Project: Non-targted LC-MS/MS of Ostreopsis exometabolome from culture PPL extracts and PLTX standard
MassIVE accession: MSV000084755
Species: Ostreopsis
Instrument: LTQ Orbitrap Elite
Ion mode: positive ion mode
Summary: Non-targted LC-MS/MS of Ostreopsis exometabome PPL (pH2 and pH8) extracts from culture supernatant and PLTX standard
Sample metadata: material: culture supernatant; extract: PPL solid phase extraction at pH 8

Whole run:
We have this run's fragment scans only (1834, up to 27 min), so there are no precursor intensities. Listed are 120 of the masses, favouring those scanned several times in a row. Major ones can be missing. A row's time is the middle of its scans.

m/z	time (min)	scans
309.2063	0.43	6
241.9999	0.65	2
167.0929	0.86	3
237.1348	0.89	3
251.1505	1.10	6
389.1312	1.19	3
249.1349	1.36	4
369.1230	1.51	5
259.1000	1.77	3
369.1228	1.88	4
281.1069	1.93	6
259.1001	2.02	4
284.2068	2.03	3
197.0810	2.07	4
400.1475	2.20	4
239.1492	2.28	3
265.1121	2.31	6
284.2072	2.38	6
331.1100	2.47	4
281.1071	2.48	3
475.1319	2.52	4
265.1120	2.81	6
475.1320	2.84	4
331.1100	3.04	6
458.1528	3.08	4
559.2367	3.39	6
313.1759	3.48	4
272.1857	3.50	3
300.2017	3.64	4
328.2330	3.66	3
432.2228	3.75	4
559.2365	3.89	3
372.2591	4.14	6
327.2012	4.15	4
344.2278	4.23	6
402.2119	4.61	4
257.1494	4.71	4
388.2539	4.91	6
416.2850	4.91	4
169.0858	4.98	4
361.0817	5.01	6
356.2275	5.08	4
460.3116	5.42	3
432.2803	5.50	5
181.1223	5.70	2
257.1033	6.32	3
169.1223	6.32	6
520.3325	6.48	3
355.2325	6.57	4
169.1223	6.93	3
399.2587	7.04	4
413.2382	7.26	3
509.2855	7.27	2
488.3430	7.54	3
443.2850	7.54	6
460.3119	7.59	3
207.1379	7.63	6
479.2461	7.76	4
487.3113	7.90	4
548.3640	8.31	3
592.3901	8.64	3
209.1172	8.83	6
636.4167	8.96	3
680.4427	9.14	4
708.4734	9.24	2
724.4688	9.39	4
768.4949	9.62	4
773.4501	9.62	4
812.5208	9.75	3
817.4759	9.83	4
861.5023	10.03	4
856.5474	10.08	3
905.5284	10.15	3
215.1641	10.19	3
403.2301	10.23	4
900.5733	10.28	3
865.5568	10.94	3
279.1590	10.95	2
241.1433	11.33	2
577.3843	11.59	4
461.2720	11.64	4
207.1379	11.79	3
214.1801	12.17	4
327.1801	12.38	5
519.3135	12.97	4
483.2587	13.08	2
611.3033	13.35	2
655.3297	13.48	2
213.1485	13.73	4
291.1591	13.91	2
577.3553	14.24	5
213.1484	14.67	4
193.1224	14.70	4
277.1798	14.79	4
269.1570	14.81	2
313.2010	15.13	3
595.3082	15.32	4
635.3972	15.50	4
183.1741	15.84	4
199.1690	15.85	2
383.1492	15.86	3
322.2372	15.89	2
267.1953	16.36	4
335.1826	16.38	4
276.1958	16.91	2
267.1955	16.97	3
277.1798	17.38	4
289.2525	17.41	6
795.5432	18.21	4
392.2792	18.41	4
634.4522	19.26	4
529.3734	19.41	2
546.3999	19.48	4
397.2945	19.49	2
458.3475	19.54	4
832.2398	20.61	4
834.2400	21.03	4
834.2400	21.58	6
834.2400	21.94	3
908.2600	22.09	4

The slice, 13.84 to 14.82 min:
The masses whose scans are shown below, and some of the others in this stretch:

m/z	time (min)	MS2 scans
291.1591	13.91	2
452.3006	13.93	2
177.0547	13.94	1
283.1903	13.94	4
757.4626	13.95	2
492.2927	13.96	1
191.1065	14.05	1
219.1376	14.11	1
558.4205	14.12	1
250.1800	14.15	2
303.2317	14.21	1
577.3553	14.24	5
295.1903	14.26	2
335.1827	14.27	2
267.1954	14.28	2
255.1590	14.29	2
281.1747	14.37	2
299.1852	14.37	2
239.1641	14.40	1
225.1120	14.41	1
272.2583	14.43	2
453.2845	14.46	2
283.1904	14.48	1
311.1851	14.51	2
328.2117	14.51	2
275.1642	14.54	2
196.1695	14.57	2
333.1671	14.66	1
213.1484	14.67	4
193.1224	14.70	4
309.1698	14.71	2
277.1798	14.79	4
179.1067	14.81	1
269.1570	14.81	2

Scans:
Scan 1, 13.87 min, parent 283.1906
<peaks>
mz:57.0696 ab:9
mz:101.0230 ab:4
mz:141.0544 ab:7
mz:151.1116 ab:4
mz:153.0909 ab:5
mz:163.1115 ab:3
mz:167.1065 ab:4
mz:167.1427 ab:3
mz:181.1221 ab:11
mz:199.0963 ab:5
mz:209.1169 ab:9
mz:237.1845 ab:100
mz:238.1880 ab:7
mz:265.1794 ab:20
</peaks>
C16H27O4+; most likely C16H26O4 as [M+H]+. No structure assigned. Estimated probability 0.99.
Peaks: m/z 265.1794 C16H25O3+ (loss of H2O); m/z 237.1845 C15H25O2+ (loss of CH2O2); m/z 209.1169 C12H17O3+ (loss of C4H10O); m/z 199.0963 C10H15O4+ (loss of C6H12); m/z 181.1221 C11H17O2+; m/z 167.1065 C10H15O2+; m/z 153.0909 C9H13O2+; m/z 151.1116 C10H15O+; m/z 141.0544 C7H9O3+; m/z 101.0230 C4H5O3+; m/z 57.0696 C4H9+

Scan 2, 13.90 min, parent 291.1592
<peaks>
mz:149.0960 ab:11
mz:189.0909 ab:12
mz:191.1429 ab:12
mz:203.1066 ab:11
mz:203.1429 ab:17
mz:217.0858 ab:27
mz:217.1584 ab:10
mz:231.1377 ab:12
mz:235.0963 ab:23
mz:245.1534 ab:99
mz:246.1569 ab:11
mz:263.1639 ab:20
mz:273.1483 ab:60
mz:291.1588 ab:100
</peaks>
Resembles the [M+H]+ spectrum of Terrecyclic Acid (C=C1C(=O)CC2C3CCC(C(=O)O)C12CC3(C)C, m/z 249.1485); the precursor differs by +C2H2O. So [M+H]+ of C17H22O4. Most simply an acetyl group added, position undetermined. The link is tentative.
Peaks: m/z 291.1588 precursor; m/z 273.1483 C17H21O3+ (loss of H2O); m/z 263.1639 C16H23O3+ (loss of CO); m/z 245.1534 C16H21O2+ (loss of CH2O2); m/z 235.0963 C13H15O4+ (loss of C4H8); m/z 231.1377 C15H19O2+ (loss of C2H4O2); m/z 217.1584 C15H21O+ (loss of C2H2O3); m/z 217.0858 C13H13O3+ (loss of C4H10O); m/z 203.1429 C14H19O+ (loss of C3H4O3); m/z 203.1066 C13H15O2+ (loss of C4H8O2); m/z 189.0909 C12H13O2+; m/z 149.0960 C10H13O+

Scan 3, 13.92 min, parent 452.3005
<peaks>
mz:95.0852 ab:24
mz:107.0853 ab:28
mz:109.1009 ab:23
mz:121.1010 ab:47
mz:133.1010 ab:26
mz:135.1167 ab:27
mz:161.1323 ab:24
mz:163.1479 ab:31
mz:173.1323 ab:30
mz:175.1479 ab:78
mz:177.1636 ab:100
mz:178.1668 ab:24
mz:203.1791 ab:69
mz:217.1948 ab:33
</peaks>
Composition C25H42NO6+; not identified further. Estimated probability 1.00.
Peaks: m/z 217.1948 C16H25+; m/z 203.1791 C15H23+; m/z 177.1636 C13H21+; m/z 175.1479 C13H19+; m/z 173.1323 C13H17+; m/z 163.1479 C12H19+; m/z 161.1323 C12H17+; m/z 135.1167 C10H15+; m/z 133.1010 C10H13+; m/z 121.1010 C9H13+; m/z 109.1009 C8H13+; m/z 107.0853 C8H11+; m/z 95.0852 C7H11+

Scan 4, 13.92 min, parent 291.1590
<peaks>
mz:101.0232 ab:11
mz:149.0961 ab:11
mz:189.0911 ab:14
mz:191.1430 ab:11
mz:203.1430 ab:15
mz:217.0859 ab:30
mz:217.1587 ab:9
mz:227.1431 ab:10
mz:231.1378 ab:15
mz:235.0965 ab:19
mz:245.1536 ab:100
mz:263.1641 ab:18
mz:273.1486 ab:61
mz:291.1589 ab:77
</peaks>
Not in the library, but it fragments like Terrecyclic Acid (C=C1C(=O)CC2C3CCC(C(=O)O)C12CC3(C)C) offset by +42.0106 = +C2H2O. So [M+H]+ of C17H22O4. The formula is firmer than the structure.
Peaks: m/z 291.1589 precursor; m/z 273.1486 C17H21O3+ (loss of H2O); m/z 263.1641 C16H23O3+ (loss of CO); m/z 245.1536 C16H21O2+ (loss of CH2O2); m/z 235.0965 C13H15O4+ (loss of C4H8); m/z 231.1378 C15H19O2+ (loss of C2H4O2); m/z 227.1431 C16H19O+ (loss of CH2O2 + H2O); m/z 217.1587 C15H21O+ (loss of C2H2O3); m/z 217.0859 C13H13O3+ (loss of C4H10O); m/z 203.1430 C14H19O+ (loss of C3H4O3); m/z 189.0911 C12H13O2+; m/z 149.0961 C10H13O+

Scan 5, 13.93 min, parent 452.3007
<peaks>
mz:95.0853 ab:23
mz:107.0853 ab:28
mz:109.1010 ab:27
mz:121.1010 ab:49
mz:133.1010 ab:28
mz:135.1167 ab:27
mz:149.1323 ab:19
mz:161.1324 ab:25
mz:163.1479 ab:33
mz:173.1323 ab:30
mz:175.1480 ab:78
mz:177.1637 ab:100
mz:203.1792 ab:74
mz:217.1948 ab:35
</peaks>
Composition C25H42NO6+; not identified further. Estimated probability 1.00.
Peaks: m/z 217.1948 C16H25+; m/z 203.1792 C15H23+; m/z 177.1637 C13H21+; m/z 175.1480 C13H19+; m/z 173.1323 C13H17+; m/z 163.1479 C12H19+; m/z 161.1324 C12H17+; m/z 149.1323 C11H17+; m/z 135.1167 C10H15+; m/z 133.1010 C10H13+; m/z 121.1010 C9H13+; m/z 109.1010 C8H13+; m/z 107.0853 C8H11+; m/z 95.0853 C7H11+

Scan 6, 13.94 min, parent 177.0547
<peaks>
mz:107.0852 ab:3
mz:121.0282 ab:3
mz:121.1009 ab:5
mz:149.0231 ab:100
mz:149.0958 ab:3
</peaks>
Composition C10H9O3+; not identified further. Estimated probability 0.96.
Possible structures for C10H10O4 [M+H-H2O]+ (probability): Monoethyl phthalate, CCOC(=O)c1ccccc1C(=O)O: 0.19; other: 0.81
Peaks: m/z 149.0231 C8H5O3+ (loss of C2H4)

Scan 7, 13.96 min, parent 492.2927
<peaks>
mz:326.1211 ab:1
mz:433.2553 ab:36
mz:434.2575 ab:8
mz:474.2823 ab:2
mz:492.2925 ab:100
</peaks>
Ion formula probably C25H43NNaO7+. Estimated probability 0.57.
Peaks: m/z 492.2925 precursor; m/z 474.2823 C25H41NNaO6+ (loss of H2O); m/z 433.2553 C23H38NaO6+ (loss of C2H5NO)

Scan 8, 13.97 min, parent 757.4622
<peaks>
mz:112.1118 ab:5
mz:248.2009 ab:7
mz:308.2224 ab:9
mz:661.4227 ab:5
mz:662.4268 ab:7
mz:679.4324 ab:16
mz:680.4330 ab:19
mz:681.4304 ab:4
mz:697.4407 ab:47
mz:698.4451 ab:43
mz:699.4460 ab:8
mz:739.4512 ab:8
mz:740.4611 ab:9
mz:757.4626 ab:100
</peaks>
Ion formula probably C42H65N2O10+. This scan alone may not settle the call. Estimated probability 0.78.
Peaks: m/z 757.4626 precursor; m/z 740.4611 C42H64N2O9+•; m/z 739.4512 C42H63N2O9+ (loss of H2O); m/z 697.4407 C40H61N2O8+ (loss of C2H4O2); m/z 681.4304 C36H61N2O10+ (loss of C6H4); m/z 679.4324 C40H59N2O7+ (loss of C2H6O3); m/z 662.4268 C37H60NO9+ (loss of C5H5NO); m/z 308.2224 C18H30NO3+; m/z 248.2009 C16H26NO+; m/z 112.1118 C7H14N+

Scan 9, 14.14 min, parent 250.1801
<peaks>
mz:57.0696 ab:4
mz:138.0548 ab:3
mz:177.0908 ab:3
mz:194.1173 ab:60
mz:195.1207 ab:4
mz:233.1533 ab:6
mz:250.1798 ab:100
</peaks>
[M+H]+ of C15H23NO2; best candidate, uncertain: 3,5-ditert-butyl-4-hydroxybenzamide, CC(C)(C)c1cc(C(N)=O)cc(C(C)(C)C)c1O. Estimated probability 0.61. Likely class: Benzene and substituted derivatives.
Possible structures for C15H23NO2 [M+H]+ (probability): 3,5-ditert-butyl-4-hydroxybenzamide, CC(C)(C)c1cc(C(N)=O)cc(C(C)(C)C)c1O: 0.61; 2,3-ditert-butyl-4-hydroxybenzamide, CC(C)(C)c1c(O)ccc(C(N)=O)c1C(C)(C)C: 0.04; other: 0.35
Peaks: m/z 250.1798 precursor; m/z 233.1533 C15H21O2+ (loss of NH3); m/z 194.1173 C11H16NO2+ (loss of C4H8); m/z 177.0908 C11H13O2+ (loss of C4H11N); m/z 138.0548 C7H8NO2+; m/z 57.0696 C4H9+

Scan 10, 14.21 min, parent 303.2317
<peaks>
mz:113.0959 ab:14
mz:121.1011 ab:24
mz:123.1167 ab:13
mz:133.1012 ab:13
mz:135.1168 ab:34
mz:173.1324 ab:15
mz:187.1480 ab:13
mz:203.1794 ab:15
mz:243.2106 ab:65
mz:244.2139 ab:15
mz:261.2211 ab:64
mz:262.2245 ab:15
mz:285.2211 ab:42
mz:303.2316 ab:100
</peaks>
Composition C20H31O2+; not identified further. Estimated probability 1.00.
Peaks: m/z 303.2316 precursor; m/z 285.2211 C20H29O+ (loss of H2O); m/z 261.2211 C18H29O+ (loss of C2H2O); m/z 243.2106 C18H27+ (loss of C2H4O2); m/z 203.1794 C15H23+; m/z 187.1480 C14H19+; m/z 173.1324 C13H17+; m/z 135.1168 C10H15+; m/z 133.1012 C10H13+; m/z 123.1167 C9H15+; m/z 121.1011 C9H13+; m/z 113.0959 C7H13O+

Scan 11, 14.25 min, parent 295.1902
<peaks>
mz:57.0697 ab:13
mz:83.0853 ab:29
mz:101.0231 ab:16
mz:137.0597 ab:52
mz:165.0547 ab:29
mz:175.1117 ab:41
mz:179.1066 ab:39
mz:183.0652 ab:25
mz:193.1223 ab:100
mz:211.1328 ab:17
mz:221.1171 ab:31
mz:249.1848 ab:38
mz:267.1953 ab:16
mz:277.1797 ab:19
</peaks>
Composition C17H27O4+; not identified further. Estimated probability 0.99.
Peaks: m/z 277.1797 C17H25O3+ (loss of H2O); m/z 267.1953 C16H27O3+ (loss of CO); m/z 249.1848 C16H25O2+ (loss of CH2O2); m/z 221.1171 C13H17O3+ (loss of C4H10O); m/z 211.1328 C12H19O3+ (loss of C5H8O); m/z 193.1223 C12H17O2+; m/z 183.0652 C9H11O4+; m/z 179.1066 C11H15O2+; m/z 175.1117 C12H15O+; m/z 165.0547 C9H9O3+; m/z 137.0597 C8H9O2+; m/z 101.0231 C4H5O3+; m/z 83.0853 C6H11+; m/z 57.0697 C4H9+

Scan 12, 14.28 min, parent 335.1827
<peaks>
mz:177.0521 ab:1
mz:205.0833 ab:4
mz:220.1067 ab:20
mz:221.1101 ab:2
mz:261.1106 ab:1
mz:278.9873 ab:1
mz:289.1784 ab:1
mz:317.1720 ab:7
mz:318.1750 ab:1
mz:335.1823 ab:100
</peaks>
C17H28NaO5+; most likely C17H28O5 as [M+Na]+. No structure assigned. Estimated probability 0.78.
Peaks: m/z 335.1823 precursor; m/z 317.1720 C17H26NaO4+ (loss of H2O); m/z 205.0833 C10H14NaO3+; m/z 177.0521 C8H10NaO3+

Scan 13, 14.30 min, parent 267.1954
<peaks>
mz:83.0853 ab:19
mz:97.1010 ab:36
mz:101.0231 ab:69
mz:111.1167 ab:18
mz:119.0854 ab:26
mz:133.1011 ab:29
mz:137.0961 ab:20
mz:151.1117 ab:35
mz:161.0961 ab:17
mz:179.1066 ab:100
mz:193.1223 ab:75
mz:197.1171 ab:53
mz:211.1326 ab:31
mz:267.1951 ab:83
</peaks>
Composition C16H27O3+; not identified further. Estimated probability 1.00.
Peaks: m/z 267.1951 precursor; m/z 211.1326 C12H19O3+ (loss of C4H8); m/z 197.1171 C11H17O3+ (loss of C5H10); m/z 193.1223 C12H17O2+ (loss of C4H10O); m/z 179.1066 C11H15O2+ (loss of C5H12O); m/z 151.1117 C10H15O+; m/z 137.0961 C9H13O+; m/z 133.1011 C10H13+; m/z 119.0854 C9H11+; m/z 111.1167 C8H15+; m/z 101.0231 C4H5O3+; m/z 97.1010 C7H13+; m/z 83.0853 C6H11+

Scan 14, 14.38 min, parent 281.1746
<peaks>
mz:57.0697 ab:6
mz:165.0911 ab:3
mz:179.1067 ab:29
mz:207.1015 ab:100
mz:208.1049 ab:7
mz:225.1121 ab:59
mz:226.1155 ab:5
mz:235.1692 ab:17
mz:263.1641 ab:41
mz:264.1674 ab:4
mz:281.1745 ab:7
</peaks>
Composition C16H25O4+; not identified further. Estimated probability 1.00.
Peaks: m/z 281.1745 precursor; m/z 263.1641 C16H23O3+ (loss of H2O); m/z 235.1692 C15H23O2+ (loss of CH2O2); m/z 225.1121 C12H17O4+ (loss of C4H8); m/z 207.1015 C12H15O3+ (loss of C4H10O); m/z 179.1067 C11H15O2+; m/z 57.0697 C4H9+

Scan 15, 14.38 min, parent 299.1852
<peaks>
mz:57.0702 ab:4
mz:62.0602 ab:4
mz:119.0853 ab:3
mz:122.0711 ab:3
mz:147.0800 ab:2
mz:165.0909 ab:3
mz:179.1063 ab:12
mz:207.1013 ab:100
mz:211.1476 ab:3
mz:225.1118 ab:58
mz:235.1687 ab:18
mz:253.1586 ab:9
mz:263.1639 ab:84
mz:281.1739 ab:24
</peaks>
C16H27O5+; most likely C16H26O5 as [M+H]+. No structure assigned. Estimated probability 0.78.
Peaks: m/z 281.1739 C16H25O4+ (loss of H2O); m/z 263.1639 C16H23O3+ (loss of 2 H2O); m/z 235.1687 C15H23O2+ (loss of CH2O2 + H2O); m/z 225.1118 C12H17O4+ (loss of C4H10O); m/z 179.1063 C11H15O2+; m/z 57.0702 C4H9+

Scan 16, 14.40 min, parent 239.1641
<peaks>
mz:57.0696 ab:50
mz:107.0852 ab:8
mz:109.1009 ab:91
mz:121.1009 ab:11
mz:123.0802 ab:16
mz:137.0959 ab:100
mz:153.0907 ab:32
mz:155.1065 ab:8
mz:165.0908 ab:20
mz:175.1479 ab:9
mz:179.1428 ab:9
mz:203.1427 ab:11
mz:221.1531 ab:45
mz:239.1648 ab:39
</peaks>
C14H23O3+; most likely C14H22O3 as [M+H]+. No structure assigned. Estimated probability 0.90.
Peaks: m/z 239.1648 precursor; m/z 221.1531 C14H21O2+ (loss of H2O); m/z 203.1427 C14H19O+ (loss of 2 H2O); m/z 179.1428 C12H19O+ (loss of C2H4O2); m/z 175.1479 C13H19+ (loss of CH2O2 + H2O); m/z 165.0908 C10H13O2+ (loss of C4H10O); m/z 155.1065 C9H15O2+ (loss of C5H8O); m/z 153.0907 C9H13O2+ (loss of C5H10O); m/z 137.0959 C9H13O+; m/z 123.0802 C8H11O+; m/z 121.1009 C9H13+; m/z 109.1009 C8H13+; m/z 107.0852 C8H11+; m/z 57.0696 C4H9+

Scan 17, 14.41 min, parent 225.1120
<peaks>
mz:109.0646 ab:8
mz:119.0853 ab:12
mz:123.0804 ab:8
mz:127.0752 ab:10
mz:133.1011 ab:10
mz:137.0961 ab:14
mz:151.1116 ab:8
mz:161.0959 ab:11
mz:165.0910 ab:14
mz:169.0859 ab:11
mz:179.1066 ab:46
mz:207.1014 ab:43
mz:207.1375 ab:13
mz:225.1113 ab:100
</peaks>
Composition C12H17O4+; not identified further. Estimated probability 1.00.
Peaks: m/z 225.1113 precursor; m/z 207.1014 C12H15O3+ (loss of H2O); m/z 179.1066 C11H15O2+ (loss of CH2O2); m/z 169.0859 C9H13O3+ (loss of C3H4O); m/z 165.0910 C10H13O2+ (loss of C2H4O2); m/z 161.0959 C11H13O+ (loss of CH2O2 + H2O); m/z 151.1116 C10H15O+ (loss of C2H2O3); m/z 137.0961 C9H13O+ (loss of C3H4O3); m/z 133.1011 C10H13+ (loss of C2H4O4); m/z 127.0752 C7H11O2+ (loss of C5H6O2); m/z 123.0804 C8H11O+; m/z 119.0853 C9H11+; m/z 109.0646 C7H9O+

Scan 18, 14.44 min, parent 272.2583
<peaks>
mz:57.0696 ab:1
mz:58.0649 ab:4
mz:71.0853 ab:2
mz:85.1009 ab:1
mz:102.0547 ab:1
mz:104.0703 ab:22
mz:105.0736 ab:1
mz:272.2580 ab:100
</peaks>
Likely 2-(Dodecyldimethylammonio)acetate, CCCCCCCCCCCC[N+](C)(C)CC(=O)[O-] or a close isomer (C16H33NO2, [M+H]+). Estimated probability 0.82. Likely class: Carboxylic acids and derivatives.
Peaks: m/z 272.2580 precursor; m/z 104.0703 C4H10NO2+; m/z 85.1009 C6H13+; m/z 71.0853 C5H11+; m/z 58.0649 C3H8N+; m/z 57.0696 C4H9+

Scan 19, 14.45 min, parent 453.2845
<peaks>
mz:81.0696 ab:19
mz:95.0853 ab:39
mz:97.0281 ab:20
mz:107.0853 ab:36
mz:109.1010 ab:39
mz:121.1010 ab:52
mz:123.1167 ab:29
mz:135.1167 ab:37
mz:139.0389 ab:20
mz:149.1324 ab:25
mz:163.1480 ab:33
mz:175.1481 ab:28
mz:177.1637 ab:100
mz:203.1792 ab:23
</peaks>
Composition C25H41O7+; not identified further. Estimated probability 0.93.
Peaks: m/z 203.1792 C15H23+; m/z 177.1637 C13H21+; m/z 175.1481 C13H19+; m/z 163.1480 C12H19+; m/z 149.1324 C11H17+; m/z 139.0389 C7H7O3+; m/z 135.1167 C10H15+; m/z 123.1167 C9H15+; m/z 121.1010 C9H13+; m/z 109.1010 C8H13+; m/z 107.0853 C8H11+; m/z 97.0281 C5H5O2+; m/z 95.0853 C7H11+; m/z 81.0696 C6H9+

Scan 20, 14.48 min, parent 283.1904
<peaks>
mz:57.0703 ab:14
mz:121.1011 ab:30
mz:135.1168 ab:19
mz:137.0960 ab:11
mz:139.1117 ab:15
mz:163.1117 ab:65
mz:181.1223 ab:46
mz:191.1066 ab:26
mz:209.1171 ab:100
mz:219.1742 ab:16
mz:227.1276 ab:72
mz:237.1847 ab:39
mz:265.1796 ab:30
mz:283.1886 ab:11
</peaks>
Composition C16H27O4+; not identified further. Estimated probability 1.00.
Peaks: m/z 283.1886 precursor; m/z 265.1796 C16H25O3+ (loss of H2O); m/z 237.1847 C15H25O2+ (loss of CH2O2); m/z 227.1276 C12H19O4+ (loss of C4H8); m/z 219.1742 C15H23O+ (loss of CH2O2 + H2O); m/z 209.1171 C12H17O3+ (loss of C4H10O); m/z 181.1223 C11H17O2+; m/z 163.1117 C11H15O+; m/z 139.1117 C9H15O+; m/z 137.0960 C9H13O+; m/z 135.1168 C10H15+; m/z 121.1011 C9H13+; m/z 57.0703 C4H9+

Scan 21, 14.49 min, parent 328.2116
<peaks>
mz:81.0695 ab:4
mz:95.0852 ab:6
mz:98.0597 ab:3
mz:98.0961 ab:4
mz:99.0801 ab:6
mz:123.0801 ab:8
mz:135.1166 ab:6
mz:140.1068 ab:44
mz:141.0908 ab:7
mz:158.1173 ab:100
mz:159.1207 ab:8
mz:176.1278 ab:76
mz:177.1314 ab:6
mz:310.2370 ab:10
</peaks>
Composition C17H30NO5+; not identified further. Estimated probability 0.96.
Peaks: m/z 176.1278 C8H18NO3+; m/z 158.1173 C8H16NO2+; m/z 141.0908 C8H13O2+; m/z 140.1068 C8H14NO+; m/z 135.1166 C10H15+; m/z 123.0801 C8H11O+; m/z 99.0801 C6H11O+; m/z 98.0961 C6H12N+; m/z 95.0852 C7H11+; m/z 81.0695 C6H9+

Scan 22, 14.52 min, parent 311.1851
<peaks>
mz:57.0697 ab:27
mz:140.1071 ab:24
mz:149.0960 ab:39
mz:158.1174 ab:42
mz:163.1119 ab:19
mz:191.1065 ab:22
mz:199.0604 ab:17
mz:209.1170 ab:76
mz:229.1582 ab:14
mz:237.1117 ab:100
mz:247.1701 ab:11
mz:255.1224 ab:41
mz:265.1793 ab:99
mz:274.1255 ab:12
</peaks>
C17H27O5+; most likely C17H26O5 as [M+H]+. No structure assigned. Estimated probability 0.86.
Peaks: m/z 265.1793 C16H25O3+ (loss of CH2O2); m/z 255.1224 C13H19O5+ (loss of C4H8); m/z 237.1117 C13H17O4+ (loss of C4H10O); m/z 229.1582 C16H21O+; m/z 209.1170 C12H17O3+; m/z 199.0604 C9H11O5+; m/z 191.1065 C12H15O2+; m/z 163.1119 C11H15O+; m/z 149.0960 C10H13O+; m/z 57.0697 C4H9+

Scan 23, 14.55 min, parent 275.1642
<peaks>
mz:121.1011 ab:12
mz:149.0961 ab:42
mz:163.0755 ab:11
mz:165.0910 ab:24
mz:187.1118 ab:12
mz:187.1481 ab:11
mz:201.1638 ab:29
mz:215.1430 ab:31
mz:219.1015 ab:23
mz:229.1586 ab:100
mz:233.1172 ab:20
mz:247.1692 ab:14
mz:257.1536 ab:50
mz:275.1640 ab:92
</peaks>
Level 3: related to the [M+H]+ ion of Terrecyclic Acid, C=C1C(=O)CC2C3CCC(C(=O)O)C12CC3(C)C, with +C2H2 (+26.0157 Da). So [M+H]+ of C17H22O3. The scaffold is a hypothesis.
Peaks: m/z 275.1640 precursor; m/z 257.1536 C17H21O2+ (loss of H2O); m/z 247.1692 C16H23O2+ (loss of CO); m/z 229.1586 C16H21O+ (loss of CH2O2); m/z 219.1015 C13H15O3+ (loss of C4H8); m/z 215.1430 C15H19O+ (loss of C2H4O2); m/z 201.1638 C15H21+ (loss of C2H2O3); m/z 187.1481 C14H19+ (loss of C3H4O3); m/z 187.1118 C13H15O+ (loss of C4H8O2); m/z 165.0910 C10H13O2+; m/z 149.0961 C10H13O+; m/z 121.1011 C9H13+

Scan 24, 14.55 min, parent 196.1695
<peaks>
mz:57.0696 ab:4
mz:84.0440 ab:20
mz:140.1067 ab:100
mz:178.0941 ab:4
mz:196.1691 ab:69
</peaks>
Composition C12H22NO+; not identified further. Estimated probability 1.00.
Peaks: m/z 196.1691 precursor; m/z 140.1067 C8H14NO+ (loss of C4H8); m/z 84.0440 C4H6NO+

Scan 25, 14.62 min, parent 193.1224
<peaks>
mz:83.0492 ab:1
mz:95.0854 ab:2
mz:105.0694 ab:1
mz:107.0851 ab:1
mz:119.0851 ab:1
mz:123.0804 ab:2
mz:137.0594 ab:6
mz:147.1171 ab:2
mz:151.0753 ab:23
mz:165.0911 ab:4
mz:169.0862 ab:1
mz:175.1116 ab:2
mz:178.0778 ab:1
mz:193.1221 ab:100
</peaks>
Composition C12H17O2+; not identified further. Estimated probability 1.00.
Peaks: m/z 193.1221 precursor; m/z 175.1116 C12H15O+ (loss of H2O); m/z 165.0911 C10H13O2+ (loss of C2H4); m/z 151.0753 C9H11O2+ (loss of C3H6); m/z 147.1171 C11H15+ (loss of CH2O2); m/z 137.0594 C8H9O2+ (loss of C4H8); m/z 123.0804 C8H11O+ (loss of C4H6O); m/z 119.0851 C9H11+ (loss of C3H6O2); m/z 107.0851 C8H11+ (loss of C4H6O2); m/z 105.0694 C8H9+ (loss of C4H8O2); m/z 95.0854 C7H11+ (loss of C5H6O2); m/z 83.0492 C5H7O+

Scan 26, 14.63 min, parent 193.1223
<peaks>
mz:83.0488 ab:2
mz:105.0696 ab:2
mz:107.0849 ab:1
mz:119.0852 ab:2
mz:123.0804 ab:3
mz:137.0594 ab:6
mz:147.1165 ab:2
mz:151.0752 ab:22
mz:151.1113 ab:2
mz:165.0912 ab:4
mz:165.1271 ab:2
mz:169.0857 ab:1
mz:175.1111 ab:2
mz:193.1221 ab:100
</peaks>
Composition C12H17O2+; not identified further. Estimated probability 1.00.
Peaks: m/z 193.1221 precursor; m/z 175.1111 C12H15O+ (loss of H2O); m/z 165.1271 C11H17O+ (loss of CO); m/z 165.0912 C10H13O2+ (loss of C2H4); m/z 151.1113 C10H15O+ (loss of C2H2O); m/z 151.0752 C9H11O2+ (loss of C3H6); m/z 147.1165 C11H15+ (loss of CH2O2); m/z 137.0594 C8H9O2+ (loss of C4H8); m/z 123.0804 C8H11O+ (loss of C4H6O); m/z 119.0852 C9H11+ (loss of C3H6O2); m/z 107.0849 C8H11+ (loss of C4H6O2); m/z 105.0696 C8H9+ (loss of C4H8O2); m/z 83.0488 C5H7O+

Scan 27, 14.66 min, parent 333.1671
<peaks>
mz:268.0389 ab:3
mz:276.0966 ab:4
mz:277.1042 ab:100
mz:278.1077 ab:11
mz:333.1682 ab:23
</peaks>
Ion formula probably C17H26NaO5+. This ion alone may not settle the call. Estimated probability 0.70.
Peaks: m/z 333.1682 precursor; m/z 277.1042 C13H18NaO5+ (loss of C4H8)

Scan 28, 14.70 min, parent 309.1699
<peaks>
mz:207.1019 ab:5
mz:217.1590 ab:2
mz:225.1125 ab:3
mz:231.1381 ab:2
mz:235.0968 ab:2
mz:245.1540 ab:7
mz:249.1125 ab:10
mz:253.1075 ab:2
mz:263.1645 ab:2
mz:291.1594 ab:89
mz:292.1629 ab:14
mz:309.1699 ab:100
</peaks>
C17H25O5+; most likely C17H24O5 as [M+H]+. No structure assigned. Estimated probability 0.96.
Peaks: m/z 309.1699 precursor; m/z 291.1594 C17H23O4+ (loss of H2O); m/z 249.1125 C14H17O4+ (loss of C3H8O); m/z 245.1540 C16H21O2+ (loss of CH2O2 + H2O); m/z 207.1019 C12H15O3+

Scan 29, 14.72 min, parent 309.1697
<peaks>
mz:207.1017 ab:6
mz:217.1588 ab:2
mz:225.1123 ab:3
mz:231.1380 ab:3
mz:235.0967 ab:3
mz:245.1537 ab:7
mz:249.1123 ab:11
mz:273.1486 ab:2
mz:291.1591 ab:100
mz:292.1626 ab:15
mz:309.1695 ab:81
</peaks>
C17H25O5+; most likely C17H24O5 as [M+H]+. No structure assigned. Estimated probability 0.96.
Peaks: m/z 309.1695 precursor; m/z 291.1591 C17H23O4+ (loss of H2O); m/z 249.1123 C14H17O4+ (loss of C3H8O); m/z 245.1537 C16H21O2+ (loss of CH2O2 + H2O); m/z 207.1017 C12H15O3+

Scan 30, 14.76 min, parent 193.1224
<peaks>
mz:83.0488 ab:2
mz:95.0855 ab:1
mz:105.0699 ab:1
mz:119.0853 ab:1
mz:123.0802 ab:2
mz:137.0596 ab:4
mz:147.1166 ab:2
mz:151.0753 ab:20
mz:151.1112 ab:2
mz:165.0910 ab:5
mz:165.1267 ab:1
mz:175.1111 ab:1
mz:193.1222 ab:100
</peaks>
Composition C12H17O2+; not identified further. Estimated probability 1.00.
Peaks: m/z 193.1222 precursor; m/z 175.1111 C12H15O+ (loss of H2O); m/z 165.1267 C11H17O+ (loss of CO); m/z 165.0910 C10H13O2+ (loss of C2H4); m/z 151.1112 C10H15O+ (loss of C2H2O); m/z 151.0753 C9H11O2+ (loss of C3H6); m/z 147.1166 C11H15+ (loss of CH2O2); m/z 137.0596 C8H9O2+ (loss of C4H8); m/z 123.0802 C8H11O+ (loss of C4H6O); m/z 119.0853 C9H11+ (loss of C3H6O2); m/z 105.0699 C8H9+ (loss of C4H8O2); m/z 95.0855 C7H11+ (loss of C5H6O2); m/z 83.0488 C5H7O+

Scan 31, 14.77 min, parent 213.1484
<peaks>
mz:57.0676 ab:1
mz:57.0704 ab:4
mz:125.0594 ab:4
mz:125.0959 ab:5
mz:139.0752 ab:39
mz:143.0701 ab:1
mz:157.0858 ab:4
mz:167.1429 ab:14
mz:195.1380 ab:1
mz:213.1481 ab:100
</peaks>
Composition C12H21O3+; not identified further. Estimated probability 1.00.
Peaks: m/z 213.1481 precursor; m/z 167.1429 C11H19O+ (loss of CH2O2); m/z 157.0858 C8H13O3+ (loss of C4H8); m/z 139.0752 C8H11O2+ (loss of C4H10O); m/z 125.0959 C8H13O+ (loss of C4H8O2); m/z 125.0594 C7H9O2+ (loss of C5H12O); m/z 57.0704 C4H9+

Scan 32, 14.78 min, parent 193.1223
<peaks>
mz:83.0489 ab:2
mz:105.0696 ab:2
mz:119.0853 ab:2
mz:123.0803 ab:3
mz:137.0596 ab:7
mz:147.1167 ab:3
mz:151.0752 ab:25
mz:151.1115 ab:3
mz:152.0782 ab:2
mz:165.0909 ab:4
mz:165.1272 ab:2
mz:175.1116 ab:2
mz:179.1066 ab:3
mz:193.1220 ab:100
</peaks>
Composition C12H17O2+; not identified further. Estimated probability 1.00.
Peaks: m/z 193.1220 precursor; m/z 179.1066 C11H15O2+ (loss of CH2); m/z 175.1116 C12H15O+ (loss of H2O); m/z 165.1272 C11H17O+ (loss of CO); m/z 165.0909 C10H13O2+ (loss of C2H4); m/z 151.1115 C10H15O+ (loss of C2H2O); m/z 151.0752 C9H11O2+ (loss of C3H6); m/z 147.1167 C11H15+ (loss of CH2O2); m/z 137.0596 C8H9O2+ (loss of C4H8); m/z 123.0803 C8H11O+ (loss of C4H6O); m/z 119.0853 C9H11+ (loss of C3H6O2); m/z 105.0696 C8H9+ (loss of C4H8O2); m/z 83.0489 C5H7O+

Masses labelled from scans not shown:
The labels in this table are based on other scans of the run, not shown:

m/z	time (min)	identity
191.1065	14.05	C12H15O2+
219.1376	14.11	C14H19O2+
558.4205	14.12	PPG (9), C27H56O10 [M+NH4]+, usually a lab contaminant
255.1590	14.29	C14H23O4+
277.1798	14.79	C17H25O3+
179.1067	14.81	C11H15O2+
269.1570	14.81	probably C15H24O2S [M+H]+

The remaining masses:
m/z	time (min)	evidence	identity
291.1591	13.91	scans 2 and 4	probably C17H22O4 [M+H]+
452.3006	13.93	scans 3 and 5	C25H42NO6+
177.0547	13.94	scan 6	C10H9O3+
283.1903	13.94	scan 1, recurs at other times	probably C16H26O4 [M+H]+ (perhaps background, or a peak's tail)
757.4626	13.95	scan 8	tentatively C42H65N2O10+
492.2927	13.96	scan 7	tentatively C25H43NNaO7+
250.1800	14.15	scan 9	tentatively 3,5-ditert-butyl-4-hydroxybenzamide, C15H23NO2 [M+H]+, usually a lab contaminant
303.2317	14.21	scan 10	C20H31O2+
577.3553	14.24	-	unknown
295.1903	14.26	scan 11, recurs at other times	C17H27O4+ (perhaps background, or a peak's tail)
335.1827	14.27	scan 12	probably C17H28O5 [M+Na]+
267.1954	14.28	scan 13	C16H27O3+
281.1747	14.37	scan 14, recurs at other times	C16H25O4+ (perhaps background, or a peak's tail)
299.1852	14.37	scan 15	probably C16H26O5 [M+H]+
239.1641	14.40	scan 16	probably C14H22O3 [M+H]+
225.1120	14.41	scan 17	C12H17O4+
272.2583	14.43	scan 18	likely 2-(Dodecyldimethylammonio)acetate or an isomer, C16H33NO2 [M+H]+, usually a lab contaminant
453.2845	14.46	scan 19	C25H41O7+
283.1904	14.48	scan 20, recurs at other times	C16H27O4+ (perhaps background, or a peak's tail)
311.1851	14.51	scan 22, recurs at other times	probably C17H26O5 [M+H]+ (perhaps background, or a peak's tail)
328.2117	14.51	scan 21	C17H30NO5+
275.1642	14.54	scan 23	probably C17H22O3 [M+H]+
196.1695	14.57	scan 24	C12H22NO+
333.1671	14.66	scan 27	tentatively C17H26NaO5+
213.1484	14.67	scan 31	C12H21O3+
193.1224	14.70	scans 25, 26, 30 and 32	C12H17O2+
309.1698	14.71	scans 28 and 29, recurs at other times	probably C17H24O5 [M+H]+ (perhaps background, or a peak's tail)